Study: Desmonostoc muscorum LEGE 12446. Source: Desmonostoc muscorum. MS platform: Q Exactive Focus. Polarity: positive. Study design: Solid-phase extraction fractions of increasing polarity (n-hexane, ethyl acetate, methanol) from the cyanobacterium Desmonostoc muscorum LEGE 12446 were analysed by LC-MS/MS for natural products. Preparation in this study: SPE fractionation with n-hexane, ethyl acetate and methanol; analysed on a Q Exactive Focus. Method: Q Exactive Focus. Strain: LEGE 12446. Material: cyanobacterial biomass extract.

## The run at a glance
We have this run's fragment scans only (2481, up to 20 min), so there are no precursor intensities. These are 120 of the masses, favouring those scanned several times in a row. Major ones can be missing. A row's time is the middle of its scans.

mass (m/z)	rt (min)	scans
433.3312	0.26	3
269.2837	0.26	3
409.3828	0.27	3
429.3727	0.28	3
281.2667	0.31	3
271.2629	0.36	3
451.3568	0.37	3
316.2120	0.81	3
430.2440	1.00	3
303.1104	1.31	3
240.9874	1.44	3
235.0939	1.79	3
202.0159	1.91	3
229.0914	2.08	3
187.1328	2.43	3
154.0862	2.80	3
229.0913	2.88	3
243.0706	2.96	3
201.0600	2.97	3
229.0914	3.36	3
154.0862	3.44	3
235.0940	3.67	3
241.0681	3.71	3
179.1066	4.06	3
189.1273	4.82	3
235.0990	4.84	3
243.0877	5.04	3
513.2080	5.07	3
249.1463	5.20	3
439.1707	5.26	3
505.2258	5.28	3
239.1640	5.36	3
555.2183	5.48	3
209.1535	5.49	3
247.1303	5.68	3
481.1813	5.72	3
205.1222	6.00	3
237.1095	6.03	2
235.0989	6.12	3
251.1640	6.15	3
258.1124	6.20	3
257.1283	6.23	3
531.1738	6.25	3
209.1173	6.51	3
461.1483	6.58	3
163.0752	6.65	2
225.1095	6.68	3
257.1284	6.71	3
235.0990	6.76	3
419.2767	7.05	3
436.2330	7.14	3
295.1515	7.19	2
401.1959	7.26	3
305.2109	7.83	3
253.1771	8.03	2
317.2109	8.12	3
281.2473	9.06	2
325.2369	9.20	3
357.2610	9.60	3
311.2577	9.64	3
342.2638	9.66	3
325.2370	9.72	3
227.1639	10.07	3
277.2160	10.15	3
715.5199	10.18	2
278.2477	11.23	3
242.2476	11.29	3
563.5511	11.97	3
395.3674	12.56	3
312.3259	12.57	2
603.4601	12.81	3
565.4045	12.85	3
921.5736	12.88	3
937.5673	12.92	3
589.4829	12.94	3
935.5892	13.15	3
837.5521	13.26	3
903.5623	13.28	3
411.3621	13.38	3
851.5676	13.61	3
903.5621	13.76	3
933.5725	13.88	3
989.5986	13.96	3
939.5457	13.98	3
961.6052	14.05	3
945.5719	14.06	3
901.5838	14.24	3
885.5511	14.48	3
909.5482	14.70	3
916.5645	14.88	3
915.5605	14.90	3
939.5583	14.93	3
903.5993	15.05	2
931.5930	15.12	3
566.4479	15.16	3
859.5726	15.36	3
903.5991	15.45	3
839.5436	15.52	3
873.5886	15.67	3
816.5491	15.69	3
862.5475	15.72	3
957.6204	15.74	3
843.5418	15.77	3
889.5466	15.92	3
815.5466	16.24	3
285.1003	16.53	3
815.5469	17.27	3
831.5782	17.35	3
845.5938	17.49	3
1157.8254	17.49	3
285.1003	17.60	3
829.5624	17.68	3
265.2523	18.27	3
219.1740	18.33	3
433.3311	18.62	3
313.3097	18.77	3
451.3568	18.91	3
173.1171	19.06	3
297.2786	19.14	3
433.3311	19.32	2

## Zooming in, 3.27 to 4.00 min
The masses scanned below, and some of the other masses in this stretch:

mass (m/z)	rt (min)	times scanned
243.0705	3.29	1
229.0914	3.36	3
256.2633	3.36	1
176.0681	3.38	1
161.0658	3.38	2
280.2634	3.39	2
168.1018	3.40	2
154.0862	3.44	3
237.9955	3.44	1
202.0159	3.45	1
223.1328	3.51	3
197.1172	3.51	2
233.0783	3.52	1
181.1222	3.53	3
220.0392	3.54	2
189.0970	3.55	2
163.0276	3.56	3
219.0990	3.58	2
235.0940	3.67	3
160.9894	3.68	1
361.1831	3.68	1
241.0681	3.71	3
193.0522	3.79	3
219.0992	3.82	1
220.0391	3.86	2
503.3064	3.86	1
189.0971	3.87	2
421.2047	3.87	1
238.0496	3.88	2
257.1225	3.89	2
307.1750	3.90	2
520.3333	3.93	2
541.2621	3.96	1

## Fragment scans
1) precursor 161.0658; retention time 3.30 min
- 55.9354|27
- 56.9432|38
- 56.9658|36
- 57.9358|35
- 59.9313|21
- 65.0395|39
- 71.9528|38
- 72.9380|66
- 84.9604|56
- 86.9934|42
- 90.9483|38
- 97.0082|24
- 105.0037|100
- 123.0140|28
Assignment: Precursor loses C4H8 to 105.0037.

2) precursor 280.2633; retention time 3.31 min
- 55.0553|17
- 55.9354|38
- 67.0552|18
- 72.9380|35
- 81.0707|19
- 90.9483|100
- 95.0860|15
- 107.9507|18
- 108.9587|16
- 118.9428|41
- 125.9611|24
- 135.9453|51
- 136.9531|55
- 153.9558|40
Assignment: By mass alone: 95.0860 C7H11+, 81.0707 C6H9+, 67.0552 C5H7+.

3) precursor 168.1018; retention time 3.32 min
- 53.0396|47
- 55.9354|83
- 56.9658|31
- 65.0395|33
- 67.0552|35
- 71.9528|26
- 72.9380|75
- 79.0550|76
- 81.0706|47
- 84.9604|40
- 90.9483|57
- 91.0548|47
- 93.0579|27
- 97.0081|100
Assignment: Ion formula probably C9H14NO2+. Some main peaks are unassigned, so the spectrum may be mixed.

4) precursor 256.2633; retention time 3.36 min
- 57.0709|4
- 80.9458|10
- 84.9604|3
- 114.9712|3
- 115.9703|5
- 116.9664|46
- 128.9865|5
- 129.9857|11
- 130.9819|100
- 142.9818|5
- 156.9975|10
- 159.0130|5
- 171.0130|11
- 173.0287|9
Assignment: Ion formula probably C16H34NO+. This spectrum alone may not be enough to confirm it. Some main peaks are unassigned, so the spectrum may be mixed.

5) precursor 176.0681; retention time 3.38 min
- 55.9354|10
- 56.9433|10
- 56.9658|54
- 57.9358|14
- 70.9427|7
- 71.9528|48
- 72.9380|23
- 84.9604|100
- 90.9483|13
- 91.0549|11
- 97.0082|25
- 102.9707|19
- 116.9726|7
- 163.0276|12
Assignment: Ion formula probably C8H11NNaO2+. This ion alone may not settle the call. Some main peaks are unassigned, so the spectrum may be mixed.

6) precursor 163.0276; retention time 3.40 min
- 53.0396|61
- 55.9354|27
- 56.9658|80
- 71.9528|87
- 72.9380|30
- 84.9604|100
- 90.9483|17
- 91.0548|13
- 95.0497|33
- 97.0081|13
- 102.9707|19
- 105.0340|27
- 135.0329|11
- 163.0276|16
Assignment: Probably not a sample metabolite as such: calcium adduct ion, CaC5H10NONa+. Confidence 0.61.

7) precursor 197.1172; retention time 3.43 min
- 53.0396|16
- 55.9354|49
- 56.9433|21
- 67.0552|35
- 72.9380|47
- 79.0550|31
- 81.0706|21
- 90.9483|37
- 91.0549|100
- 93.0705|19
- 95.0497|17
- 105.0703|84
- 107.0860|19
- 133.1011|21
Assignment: Ion C11H17O3+, likely [M+H]+ of C11H16O3; structure open. Confidence 0.97.
Chance of each structure for C11H16O3 [M+H]+:
Loliolide, CC1(C)CC(O)CC2(C)OC(=O)C=C12 0.29
9-ethyl-8-hydroxy-4-oxatricyclo[5.2.1.02,6]decan-3-one, CCC1C(O)C2CC1C1C(=O)OCC21 0.05
8-ethyl-9-hydroxy-4-oxatricyclo[5.2.1.02,6]decan-3-one, CCC1C(O)C2CC1C1COC(=O)C21 0.04
2-hydroxy-8-methyl-10-oxatricyclo[5.4.0.04,8]undecan-9-one, CC12C(=O)OCC3C(O)CC1CCC32 0.04
none of these 0.58
Fragment ions:
133.1011: C10H13+ loss of CH2O2 + H2O
107.0860: C8H11+ loss of C3H6O3
105.0703: C8H9+ loss of C3H8O3
95.0497: C6H7O+
93.0705: C7H9+
91.0549: C7H7+
81.0706: C6H9+
79.0550: C6H7+
67.0552: C5H7+
53.0396: C4H5+

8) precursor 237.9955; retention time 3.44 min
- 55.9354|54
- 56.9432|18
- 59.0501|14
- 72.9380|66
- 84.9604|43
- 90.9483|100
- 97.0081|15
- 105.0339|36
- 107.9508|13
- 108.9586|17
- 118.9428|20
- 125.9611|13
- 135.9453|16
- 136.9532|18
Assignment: Reads as inorganic or metal-containing ion. Confidence 0.80.

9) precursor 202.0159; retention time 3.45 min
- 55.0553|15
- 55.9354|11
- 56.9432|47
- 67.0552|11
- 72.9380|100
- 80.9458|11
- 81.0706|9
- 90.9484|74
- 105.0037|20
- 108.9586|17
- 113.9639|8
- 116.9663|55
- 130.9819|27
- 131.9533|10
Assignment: Reads as inorganic or metal-containing ion. Confidence 0.80.

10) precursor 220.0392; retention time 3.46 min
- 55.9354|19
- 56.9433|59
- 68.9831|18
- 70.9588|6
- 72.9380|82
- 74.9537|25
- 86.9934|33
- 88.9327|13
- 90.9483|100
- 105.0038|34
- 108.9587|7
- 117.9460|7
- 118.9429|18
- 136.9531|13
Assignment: Reads as inorganic or metal-containing ion. Confidence 0.80.

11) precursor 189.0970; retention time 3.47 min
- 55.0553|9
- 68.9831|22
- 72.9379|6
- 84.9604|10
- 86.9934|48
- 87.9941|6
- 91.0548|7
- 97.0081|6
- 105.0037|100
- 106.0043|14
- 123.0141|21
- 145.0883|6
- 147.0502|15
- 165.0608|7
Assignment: Precursor loses C3H6 to 147.0502.

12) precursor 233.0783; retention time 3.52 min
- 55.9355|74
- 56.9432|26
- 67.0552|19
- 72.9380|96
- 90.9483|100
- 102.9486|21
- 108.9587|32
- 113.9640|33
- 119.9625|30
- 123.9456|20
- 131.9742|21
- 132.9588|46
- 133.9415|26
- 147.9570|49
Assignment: Reads as inorganic or metal-containing ion. Confidence 0.80.

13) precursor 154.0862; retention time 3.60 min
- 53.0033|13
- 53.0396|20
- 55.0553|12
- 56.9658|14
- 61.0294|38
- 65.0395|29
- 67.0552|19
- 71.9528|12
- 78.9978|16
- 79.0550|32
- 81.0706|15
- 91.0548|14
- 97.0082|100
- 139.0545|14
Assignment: Ion formula probably C8H12NO2+. Confidence 0.81.
Fragment ions:
91.0548: C7H7+ loss of CH5NO2
81.0706: C6H9+ loss of C2H3NO2
79.0550: C6H7+ loss of C2H5NO2
67.0552: C5H7+ loss of C3H5NO2
65.0395: C5H5+ loss of C3H7NO2
61.0294: C2H5O2+ loss of C6H7N
55.0553: C4H7+ loss of C4H5NO2
53.0396: C4H5+
53.0033: C3HO+

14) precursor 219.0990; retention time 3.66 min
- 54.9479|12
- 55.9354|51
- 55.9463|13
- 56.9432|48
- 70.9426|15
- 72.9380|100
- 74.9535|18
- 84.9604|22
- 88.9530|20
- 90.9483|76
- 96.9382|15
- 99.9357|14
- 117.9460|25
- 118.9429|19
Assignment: Ion formula probably C11H16NaO3+. This ion alone may not settle the call. Some main peaks are unassigned, so the spectrum may be mixed.

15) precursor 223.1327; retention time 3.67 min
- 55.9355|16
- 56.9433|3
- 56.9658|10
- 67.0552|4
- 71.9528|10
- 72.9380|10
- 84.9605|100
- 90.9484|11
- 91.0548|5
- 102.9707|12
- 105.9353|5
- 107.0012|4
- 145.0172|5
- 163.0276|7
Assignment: Ion formula probably C13H19O3+. This spectrum alone may not be enough to confirm it. Some main peaks are unassigned, so the spectrum may be mixed.

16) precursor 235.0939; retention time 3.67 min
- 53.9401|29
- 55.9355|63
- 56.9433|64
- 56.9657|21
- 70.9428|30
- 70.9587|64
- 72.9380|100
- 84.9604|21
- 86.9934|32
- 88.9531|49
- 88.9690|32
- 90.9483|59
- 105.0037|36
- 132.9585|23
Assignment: Ion formula C11H16NaO4+; adduct and structure open. This ion alone may not settle the call. Some main peaks are unassigned, so the spectrum may be mixed.

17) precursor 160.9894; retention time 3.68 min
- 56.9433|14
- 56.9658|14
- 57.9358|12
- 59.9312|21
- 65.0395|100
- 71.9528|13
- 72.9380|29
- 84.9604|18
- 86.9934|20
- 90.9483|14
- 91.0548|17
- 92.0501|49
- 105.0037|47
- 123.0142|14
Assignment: Not annotated.

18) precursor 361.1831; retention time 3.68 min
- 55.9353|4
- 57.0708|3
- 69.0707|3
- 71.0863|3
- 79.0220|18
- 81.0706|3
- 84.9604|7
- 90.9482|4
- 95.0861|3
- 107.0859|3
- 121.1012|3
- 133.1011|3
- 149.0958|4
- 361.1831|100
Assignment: By mass alone: 107.0859 C8H11+, 95.0861 C7H11+, 81.0706 C6H9+, 71.0863 C5H11+, 69.0707 C5H9+.

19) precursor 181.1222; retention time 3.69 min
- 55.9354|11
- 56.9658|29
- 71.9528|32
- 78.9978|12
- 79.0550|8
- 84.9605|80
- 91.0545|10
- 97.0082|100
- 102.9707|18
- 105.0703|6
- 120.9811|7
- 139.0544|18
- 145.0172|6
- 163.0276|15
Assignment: Ion formula probably C11H17O2+. This spectrum alone may not be enough to confirm it. Some main peaks are unassigned, so the spectrum may be mixed.

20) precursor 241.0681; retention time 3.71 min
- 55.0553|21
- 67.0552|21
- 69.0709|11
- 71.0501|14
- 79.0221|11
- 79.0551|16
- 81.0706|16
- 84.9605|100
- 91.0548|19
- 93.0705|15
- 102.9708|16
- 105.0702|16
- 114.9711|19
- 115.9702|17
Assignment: Ion formula probably C9H14NaO6+. Some main peaks are unassigned, so the spectrum may be mixed.

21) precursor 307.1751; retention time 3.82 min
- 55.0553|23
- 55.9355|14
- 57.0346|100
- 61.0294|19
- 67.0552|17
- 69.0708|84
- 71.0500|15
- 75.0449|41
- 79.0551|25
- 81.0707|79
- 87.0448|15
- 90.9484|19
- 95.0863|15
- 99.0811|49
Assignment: Ion C14H27O7+, likely [M+H]+ of C14H26O7; structure open. Confidence 0.85.
Fragment ions:
99.0811: C6H11O+
95.0863: C7H11+
87.0448: C4H7O2+
81.0707: C6H9+
79.0551: C6H7+
75.0449: C3H7O2+
71.0500: C4H7O+
69.0708: C5H9+
67.0552: C5H7+
61.0294: C2H5O2+
57.0346: C3H5O+
55.0553: C4H7+

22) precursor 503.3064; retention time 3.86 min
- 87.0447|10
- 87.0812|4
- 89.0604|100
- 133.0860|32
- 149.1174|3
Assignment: [M+H]+, C22H46O12, OCCOCCOCCOCCOCCOCCOCCOCCOCCOCCOCCO, undecaethylene glycol [level 2].
Fragment ions:
133.0860: C6H13O3+ from *CCOCCOCCO
89.0604: C4H9O2+ from *CCOCCO
87.0447: C4H7O2+

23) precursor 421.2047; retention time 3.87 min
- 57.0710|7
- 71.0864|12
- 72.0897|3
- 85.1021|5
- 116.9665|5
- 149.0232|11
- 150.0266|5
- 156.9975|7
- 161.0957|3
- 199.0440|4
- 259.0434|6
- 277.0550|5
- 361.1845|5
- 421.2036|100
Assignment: By mass alone: 85.1021 C6H13+, 71.0864 C5H11+.

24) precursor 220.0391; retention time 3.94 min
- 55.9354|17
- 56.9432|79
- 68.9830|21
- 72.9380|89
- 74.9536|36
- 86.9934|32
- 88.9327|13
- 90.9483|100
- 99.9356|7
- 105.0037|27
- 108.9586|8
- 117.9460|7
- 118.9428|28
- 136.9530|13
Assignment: Reads as inorganic or metal-containing ion. Confidence 0.80.

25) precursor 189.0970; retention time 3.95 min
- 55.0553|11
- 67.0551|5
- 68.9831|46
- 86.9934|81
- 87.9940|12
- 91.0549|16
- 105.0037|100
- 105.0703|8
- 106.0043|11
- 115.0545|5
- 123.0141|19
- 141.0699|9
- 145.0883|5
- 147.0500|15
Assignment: Precursor loses C3H6 to 147.0500. By mass alone: 67.0551 C5H7+.

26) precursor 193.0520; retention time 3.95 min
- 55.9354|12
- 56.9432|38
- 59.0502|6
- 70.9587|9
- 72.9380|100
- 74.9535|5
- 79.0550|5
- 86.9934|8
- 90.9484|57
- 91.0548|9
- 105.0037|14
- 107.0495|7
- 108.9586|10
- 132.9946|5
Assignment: Probably not a sample metabolite as such: iron adduct ion, FeC6H17O3+. Confidence 0.95.

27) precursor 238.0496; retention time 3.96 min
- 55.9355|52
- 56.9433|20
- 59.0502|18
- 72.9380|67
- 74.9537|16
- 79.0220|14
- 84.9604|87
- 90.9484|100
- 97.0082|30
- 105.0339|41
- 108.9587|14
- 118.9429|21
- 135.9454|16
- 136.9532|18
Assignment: Reads as inorganic or metal-containing ion. Confidence 0.80.

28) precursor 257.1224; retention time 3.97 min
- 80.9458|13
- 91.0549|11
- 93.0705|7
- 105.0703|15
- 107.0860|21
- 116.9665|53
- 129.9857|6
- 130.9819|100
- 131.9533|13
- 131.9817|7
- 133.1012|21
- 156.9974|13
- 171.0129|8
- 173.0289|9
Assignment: By mass alone: 107.0860 C8H11+, 105.0703 C8H9+, 93.0705 C7H9+, 91.0549 C7H7+.

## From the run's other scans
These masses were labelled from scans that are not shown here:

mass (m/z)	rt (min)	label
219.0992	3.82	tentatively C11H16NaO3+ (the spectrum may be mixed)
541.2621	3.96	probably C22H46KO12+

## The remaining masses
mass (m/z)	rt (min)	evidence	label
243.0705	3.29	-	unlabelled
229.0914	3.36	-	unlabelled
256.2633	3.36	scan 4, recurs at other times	tentatively C16H34NO+ (the spectrum may be mixed) (perhaps background, or a peak's tail)
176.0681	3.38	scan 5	tentatively C8H11NNaO2+ (the spectrum may be mixed)
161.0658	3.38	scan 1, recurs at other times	unlabelled (perhaps background, or a peak's tail)
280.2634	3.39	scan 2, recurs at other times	unlabelled (perhaps background, or a peak's tail)
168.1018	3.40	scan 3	tentatively C9H14NO2+ (the spectrum may be mixed)
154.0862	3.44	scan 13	tentatively C8H12NO2+
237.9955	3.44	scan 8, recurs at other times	probably an inorganic or metal-containing ion (perhaps background, or a peak's tail)
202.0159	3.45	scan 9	probably an inorganic or metal-containing ion
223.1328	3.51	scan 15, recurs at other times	tentatively C13H19O3+ (the spectrum may be mixed) (perhaps background, or a peak's tail)
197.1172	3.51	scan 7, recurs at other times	probably C11H16O3 [M+H]+ (perhaps background, or a peak's tail)
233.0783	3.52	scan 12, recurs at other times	probably an inorganic or metal-containing ion (perhaps background, or a peak's tail)
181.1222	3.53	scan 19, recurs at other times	tentatively C11H17O2+ (the spectrum may be mixed) (perhaps background, or a peak's tail)
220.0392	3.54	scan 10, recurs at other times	probably an inorganic or metal-containing ion (perhaps background, or a peak's tail)
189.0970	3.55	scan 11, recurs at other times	unlabelled (perhaps background, or a peak's tail)
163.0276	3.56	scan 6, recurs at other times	probably a calcium adduct ion (perhaps background, or a peak's tail)
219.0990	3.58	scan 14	tentatively C11H16NaO3+ (the spectrum may be mixed)
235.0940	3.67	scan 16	probably C11H16NaO4+ (the spectrum may be mixed)
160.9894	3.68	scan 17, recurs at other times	unlabelled (perhaps background, or a peak's tail)
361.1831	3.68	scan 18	unlabelled
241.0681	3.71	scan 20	tentatively C9H14NaO6+ (the spectrum may be mixed)
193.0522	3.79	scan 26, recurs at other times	probably an iron adduct ion (perhaps background, or a peak's tail)
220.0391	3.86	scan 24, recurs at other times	probably an inorganic or metal-containing ion (perhaps background, or a peak's tail)
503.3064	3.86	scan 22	putatively undecaethylene glycol, C22H46O12 [M+H]+, usually a lab contaminant
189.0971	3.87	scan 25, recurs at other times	unlabelled (perhaps background, or a peak's tail)
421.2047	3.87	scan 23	unlabelled
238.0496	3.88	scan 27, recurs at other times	probably an inorganic or metal-containing ion (perhaps background, or a peak's tail)
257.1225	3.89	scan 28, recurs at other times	unlabelled (perhaps background, or a peak's tail)
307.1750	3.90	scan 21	probably C14H26O7 [M+H]+
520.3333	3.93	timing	probably [M+NH4]+ of the molecule that gives 503.3064 (putatively undecaethylene glycol), usually a lab contaminant

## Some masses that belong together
- At 3.86 min, 2 masses probably come from one molecule, putatively undecaethylene glycol (C22H46O12), usually a lab contaminant: 503.3064 [M+H]+ and 520.3333 [M+NH4]+.